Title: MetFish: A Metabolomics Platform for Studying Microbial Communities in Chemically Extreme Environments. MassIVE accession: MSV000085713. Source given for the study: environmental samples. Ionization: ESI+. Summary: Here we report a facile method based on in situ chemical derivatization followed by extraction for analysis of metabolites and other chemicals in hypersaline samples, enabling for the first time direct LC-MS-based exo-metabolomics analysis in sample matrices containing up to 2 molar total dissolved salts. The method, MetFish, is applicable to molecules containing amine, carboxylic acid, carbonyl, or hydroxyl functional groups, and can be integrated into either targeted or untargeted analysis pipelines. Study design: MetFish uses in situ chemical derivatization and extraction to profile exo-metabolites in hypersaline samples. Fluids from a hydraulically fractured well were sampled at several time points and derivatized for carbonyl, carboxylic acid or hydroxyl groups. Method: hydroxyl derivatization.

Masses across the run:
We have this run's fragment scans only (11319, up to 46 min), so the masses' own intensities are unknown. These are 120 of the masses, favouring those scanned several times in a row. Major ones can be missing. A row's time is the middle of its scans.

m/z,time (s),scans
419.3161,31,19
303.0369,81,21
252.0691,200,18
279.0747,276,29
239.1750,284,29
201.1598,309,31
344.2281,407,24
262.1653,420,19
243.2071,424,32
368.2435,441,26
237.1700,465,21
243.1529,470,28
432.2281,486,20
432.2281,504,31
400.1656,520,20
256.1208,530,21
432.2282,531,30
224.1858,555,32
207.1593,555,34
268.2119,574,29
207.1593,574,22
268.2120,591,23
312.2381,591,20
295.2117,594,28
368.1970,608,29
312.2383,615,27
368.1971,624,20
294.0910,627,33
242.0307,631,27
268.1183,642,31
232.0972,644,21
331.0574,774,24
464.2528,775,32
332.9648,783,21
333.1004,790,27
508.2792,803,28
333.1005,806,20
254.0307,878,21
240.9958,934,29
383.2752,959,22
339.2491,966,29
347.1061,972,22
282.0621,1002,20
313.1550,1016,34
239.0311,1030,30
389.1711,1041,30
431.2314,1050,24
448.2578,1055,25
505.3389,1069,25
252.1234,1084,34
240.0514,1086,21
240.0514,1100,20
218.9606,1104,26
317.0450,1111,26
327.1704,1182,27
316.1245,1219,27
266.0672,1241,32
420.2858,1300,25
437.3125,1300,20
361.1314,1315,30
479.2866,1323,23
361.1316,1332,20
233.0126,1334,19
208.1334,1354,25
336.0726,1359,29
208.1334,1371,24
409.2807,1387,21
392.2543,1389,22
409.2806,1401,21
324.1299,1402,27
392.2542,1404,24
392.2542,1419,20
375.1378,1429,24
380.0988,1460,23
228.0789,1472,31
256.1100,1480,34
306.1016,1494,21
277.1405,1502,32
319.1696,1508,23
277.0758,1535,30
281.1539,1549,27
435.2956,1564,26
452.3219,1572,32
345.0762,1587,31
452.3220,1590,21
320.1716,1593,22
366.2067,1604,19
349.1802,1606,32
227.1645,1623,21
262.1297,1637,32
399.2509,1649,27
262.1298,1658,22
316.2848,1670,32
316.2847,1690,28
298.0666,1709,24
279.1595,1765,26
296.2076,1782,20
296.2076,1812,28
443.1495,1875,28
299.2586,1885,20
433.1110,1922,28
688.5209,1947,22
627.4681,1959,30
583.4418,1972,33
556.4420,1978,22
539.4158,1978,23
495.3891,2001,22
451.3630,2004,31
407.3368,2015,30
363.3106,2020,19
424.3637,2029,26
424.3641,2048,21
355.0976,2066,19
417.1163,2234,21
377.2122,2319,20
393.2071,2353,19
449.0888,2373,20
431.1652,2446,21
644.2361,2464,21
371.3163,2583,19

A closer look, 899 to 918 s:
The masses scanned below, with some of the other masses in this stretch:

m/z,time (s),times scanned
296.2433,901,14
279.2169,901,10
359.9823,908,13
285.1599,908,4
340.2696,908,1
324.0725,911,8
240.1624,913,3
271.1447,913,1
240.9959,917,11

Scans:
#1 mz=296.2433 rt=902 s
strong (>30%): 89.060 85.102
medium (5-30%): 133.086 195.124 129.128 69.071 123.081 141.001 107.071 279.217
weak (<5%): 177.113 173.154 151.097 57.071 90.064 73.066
C14H34NO5+; most likely C14H30O5 as [M+NH4]+. No structure assigned. Class: Organooxygen compounds.
Peak formulas, by exact mass:
- 69.071: C5H9+
- 85.102: C6H13+
- 89.060: C4H9O2+
- 107.071: C4H11O3+
- 123.081: C8H11O+
- 129.128: C8H17O+
- 133.086: C6H13O3+
- 195.124: C8H19O5+
- 279.217: C14H31O5+ (NH3 lost)
Ranked candidates for C14H30O5 [M+NH4]+:
- 2-[2-[2-[2-(4-methylpentoxy)ethoxy]ethoxy]ethoxy]ethanol, CC(C)CCCOCCOCCOCCOCCO (12%)
- 2-[2-[2-[2-(3-methylpentoxy)ethoxy]ethoxy]ethoxy]ethanol, CCC(C)CCOCCOCCOCCOCCO (5%)
- 2-[2-[2-(2-hexoxyethoxy)ethoxy]ethoxy]ethanol, CCCCCCOCCOCCOCCOCCO (in silico) (4%)
- other (79%)

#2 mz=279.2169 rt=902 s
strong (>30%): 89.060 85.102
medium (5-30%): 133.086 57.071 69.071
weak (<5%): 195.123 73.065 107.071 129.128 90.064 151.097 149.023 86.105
Elutes with scan 1, and together they fit one molecule, C14H30O5, as [M+NH4]+ there and [M+H]+ here. So this ion is probably C14H31O5+.
Peak formulas, by exact mass:
- 57.071: C4H9+
- 73.065: C4H9O+
- 85.102: C6H13+
- 89.060: C4H9O2+
- 107.071: C4H11O3+
- 129.128: C8H17O+
- 133.086: C6H13O3+
- 151.097: C6H15O4+
- 195.123: C8H19O5+ (C6H12 lost)

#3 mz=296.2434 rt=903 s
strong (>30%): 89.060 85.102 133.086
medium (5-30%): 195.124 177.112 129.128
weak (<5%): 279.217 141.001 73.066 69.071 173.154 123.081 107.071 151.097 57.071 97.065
C14H34NO5+; most likely C14H30O5 as [M+NH4]+. No structure assigned. Class: Organooxygen compounds.
Peak formulas, by exact mass:
- 73.066: C4H9O+
- 85.102: C6H13+
- 89.060: C4H9O2+
- 129.128: C8H17O+
- 133.086: C6H13O3+
- 195.124: C8H19O5+
- 279.217: C14H31O5+ (NH3 lost)
Ranked candidates for C14H30O5 [M+NH4]+:
- 2-[2-[2-[2-(4-methylpentoxy)ethoxy]ethoxy]ethoxy]ethanol, CC(C)CCCOCCOCCOCCOCCO (12%)
- 2-[2-[2-[2-(3-methylpentoxy)ethoxy]ethoxy]ethoxy]ethanol, CCC(C)CCOCCOCCOCCOCCO (5%)
- 2-[2-[2-(2-hexoxyethoxy)ethoxy]ethoxy]ethanol, CCCCCCOCCOCCOCCOCCO (in silico) (4%)
- other (79%)

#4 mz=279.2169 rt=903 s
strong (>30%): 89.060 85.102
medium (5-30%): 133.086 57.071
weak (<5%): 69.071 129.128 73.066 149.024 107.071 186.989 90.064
Appears at about the same time as scan 1, and together they fit one molecule, C14H30O5, as [M+NH4]+ there and [M+H]+ here. The ion is then C14H31O5+.
Peak formulas, by exact mass:
- 57.071: C4H9+
- 73.066: C4H9O+
- 85.102: C6H13+
- 89.060: C4H9O2+
- 107.071: C4H11O3+
- 129.128: C8H17O+
- 133.086: C6H13O3+

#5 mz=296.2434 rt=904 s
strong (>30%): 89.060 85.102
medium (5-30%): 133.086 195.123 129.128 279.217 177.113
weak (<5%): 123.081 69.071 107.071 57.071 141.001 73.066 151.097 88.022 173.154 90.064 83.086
C14H34NO5+; most likely C14H30O5 as [M+NH4]+. No structure assigned. Class: Organooxygen compounds.
Peak formulas, by exact mass:
- 69.071: C5H9+
- 85.102: C6H13+
- 89.060: C4H9O2+
- 107.071: C4H11O3+
- 123.081: C8H11O+
- 129.128: C8H17O+
- 133.086: C6H13O3+
- 195.123: C8H19O5+
- 279.217: C14H31O5+ (NH3 lost)
Ranked candidates for C14H30O5 [M+NH4]+:
- 2-[2-[2-[2-(4-methylpentoxy)ethoxy]ethoxy]ethoxy]ethanol, CC(C)CCCOCCOCCOCCOCCO (12%)
- 2-[2-[2-[2-(3-methylpentoxy)ethoxy]ethoxy]ethoxy]ethanol, CCC(C)CCOCCOCCOCCOCCO (5%)
- 2-[2-[2-(2-hexoxyethoxy)ethoxy]ethoxy]ethanol, CCCCCCOCCOCCOCCOCCO (in silico) (4%)
- other (79%)

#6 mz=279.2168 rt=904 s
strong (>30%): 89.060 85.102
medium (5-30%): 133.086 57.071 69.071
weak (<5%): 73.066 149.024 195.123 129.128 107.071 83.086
Comes out with scan 1, and together they fit one molecule, C14H30O5, as [M+NH4]+ there and [M+H]+ here. The ion is then C14H31O5+.
Peak formulas, by exact mass:
- 57.071: C4H9+
- 73.066: C4H9O+
- 83.086: C6H11+
- 85.102: C6H13+
- 89.060: C4H9O2+
- 107.071: C4H11O3+
- 129.128: C8H17O+
- 133.086: C6H13O3+

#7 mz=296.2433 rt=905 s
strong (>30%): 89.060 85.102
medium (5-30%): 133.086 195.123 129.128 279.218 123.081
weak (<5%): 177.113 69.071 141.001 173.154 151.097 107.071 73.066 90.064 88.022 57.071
C14H34NO5+; most likely C14H30O5 as [M+NH4]+. No structure assigned.
Peak formulas, by exact mass:
- 69.071: C5H9+
- 85.102: C6H13+
- 89.060: C4H9O2+
- 123.081: C8H11O+
- 129.128: C8H17O+
- 133.086: C6H13O3+
- 195.123: C8H19O5+
- 279.218: C14H31O5+ (NH3 lost)
Ranked candidates for C14H30O5 [M+NH4]+:
- 2-[2-[2-[2-(4-methylpentoxy)ethoxy]ethoxy]ethoxy]ethanol, CC(C)CCCOCCOCCOCCOCCO (12%)
- 2-[2-[2-[2-(3-methylpentoxy)ethoxy]ethoxy]ethoxy]ethanol, CCC(C)CCOCCOCCOCCOCCO (5%)
- 2-[2-[2-(2-hexoxyethoxy)ethoxy]ethoxy]ethanol, CCCCCCOCCOCCOCCOCCO (in silico) (4%)
- other (79%)

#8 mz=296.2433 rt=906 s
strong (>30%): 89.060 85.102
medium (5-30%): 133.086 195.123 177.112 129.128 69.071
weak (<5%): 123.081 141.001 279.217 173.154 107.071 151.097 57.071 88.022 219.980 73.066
C14H34NO5+; most likely C14H30O5 as [M+NH4]+. No structure assigned. Class: Organooxygen compounds.
Peak formulas, by exact mass:
- 69.071: C5H9+
- 85.102: C6H13+
- 89.060: C4H9O2+
- 123.081: C8H11O+
- 129.128: C8H17O+
- 133.086: C6H13O3+
- 195.123: C8H19O5+
- 279.217: C14H31O5+ (NH3 lost)
Ranked candidates for C14H30O5 [M+NH4]+:
- 2-[2-[2-[2-(4-methylpentoxy)ethoxy]ethoxy]ethoxy]ethanol, CC(C)CCCOCCOCCOCCOCCO (12%)
- 2-[2-[2-[2-(3-methylpentoxy)ethoxy]ethoxy]ethoxy]ethanol, CCC(C)CCOCCOCCOCCOCCO (5%)
- 2-[2-[2-(2-hexoxyethoxy)ethoxy]ethoxy]ethanol, CCCCCCOCCOCCOCCOCCO (in silico) (4%)
- other (79%)

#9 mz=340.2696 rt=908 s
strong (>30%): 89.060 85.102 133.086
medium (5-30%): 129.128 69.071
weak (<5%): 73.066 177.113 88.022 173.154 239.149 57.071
C16H38NO6+; most likely C16H34O6 as [M+NH4]+. No structure assigned. Class: Organooxygen compounds.
Peak formulas, by exact mass:
- 69.071: C5H9+
- 73.066: C4H9O+
- 85.102: C6H13+
- 89.060: C4H9O2+
- 129.128: C8H17O+
- 133.086: C6H13O3+
- 177.113: C8H17O4+

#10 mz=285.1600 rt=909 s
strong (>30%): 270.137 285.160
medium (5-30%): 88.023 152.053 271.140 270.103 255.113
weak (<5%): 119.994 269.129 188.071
C17H21N2O2+; most likely C17H20N2O2 as [M+H]+. No structure assigned.
Peak formulas, by exact mass:
- 255.113: C15H15N2O2+ (C2H6 lost)
- 270.137: C16H18N2O2+•
- 285.160: precursor

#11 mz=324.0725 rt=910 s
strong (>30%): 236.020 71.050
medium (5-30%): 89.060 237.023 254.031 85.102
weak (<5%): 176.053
Ranked ion formulas (unconfirmed): C14H14NO8+, score 0.70; C15H18NO3S2+, score 0.24. If C14H14NO8+: assigned product ions: 254.031 C10H8NO7+, 236.020 C10H6NO6+, 89.060 C4H9O2+, 71.050 C4H7O+. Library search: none.

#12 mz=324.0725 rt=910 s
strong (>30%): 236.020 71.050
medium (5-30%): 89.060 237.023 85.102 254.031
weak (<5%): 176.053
Ranked ion formulas (unconfirmed): C14H14NO8+, score 0.68; C15H18NO3S2+, score 0.26. If C14H14NO8+: assigned product ions: 254.031 C10H8NO7+, 236.020 C10H6NO6+, 89.060 C4H9O2+, 71.050 C4H7O+. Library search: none.

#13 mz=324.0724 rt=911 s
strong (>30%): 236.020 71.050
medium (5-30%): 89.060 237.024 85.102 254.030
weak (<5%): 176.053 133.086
Ranked ion formulas (unconfirmed): C14H14NO8+, score 0.77. If C14H14NO8+: peaks explained: 254.030 C10H8NO7+, 236.020 C10H6NO6+, 89.060 C4H9O2+, 71.050 C4H7O+. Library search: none.

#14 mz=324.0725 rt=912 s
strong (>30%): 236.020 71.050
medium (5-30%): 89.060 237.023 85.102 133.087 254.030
Ranked ion formulas (unconfirmed): C14H14NO8+, score 0.69. If C14H14NO8+: fragments: 254.030 C10H8NO7+, 236.020 C10H6NO6+, 89.060 C4H9O2+, 71.050 C4H7O+. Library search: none.

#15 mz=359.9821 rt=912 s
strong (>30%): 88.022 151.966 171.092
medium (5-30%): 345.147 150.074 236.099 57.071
Fragments with one fitting formula: 57.071 C4H9+. No formula scored well. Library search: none.

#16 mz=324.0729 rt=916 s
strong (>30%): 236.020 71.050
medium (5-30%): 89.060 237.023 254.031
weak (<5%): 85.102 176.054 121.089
Ranked ion formulas (unconfirmed): C15H18NO3S2+, score 0.56; C14H14NO8+, score 0.20. Top candidate: [M+H]+ of C15H17NO3S2. If C15H18NO3S2+: fragment formulas: 254.031 C11H12NO2S2+, 236.020 C11H10NOS2+, 85.102 C6H13+, 71.050 C4H7O+. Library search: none.

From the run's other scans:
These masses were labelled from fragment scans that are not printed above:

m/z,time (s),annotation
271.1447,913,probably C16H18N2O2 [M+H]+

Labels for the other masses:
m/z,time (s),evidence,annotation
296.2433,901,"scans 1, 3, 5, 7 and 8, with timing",probably [M+NH4]+ of the molecule that gives 279.2169 (C14H30O5)
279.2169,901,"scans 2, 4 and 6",probably C14H30O5 [M+H]+
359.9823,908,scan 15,not assigned
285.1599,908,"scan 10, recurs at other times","probably C17H20N2O2 [M+H]+ (perhaps background, or a peak's tail)"
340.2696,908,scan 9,probably C16H34O6 [M+NH4]+
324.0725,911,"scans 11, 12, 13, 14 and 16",not assigned
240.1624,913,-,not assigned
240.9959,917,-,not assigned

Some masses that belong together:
- At 901 s, 2 masses probably come from one molecule, C14H30O5: 279.2169 [M+H]+ and 296.2433 [M+NH4]+.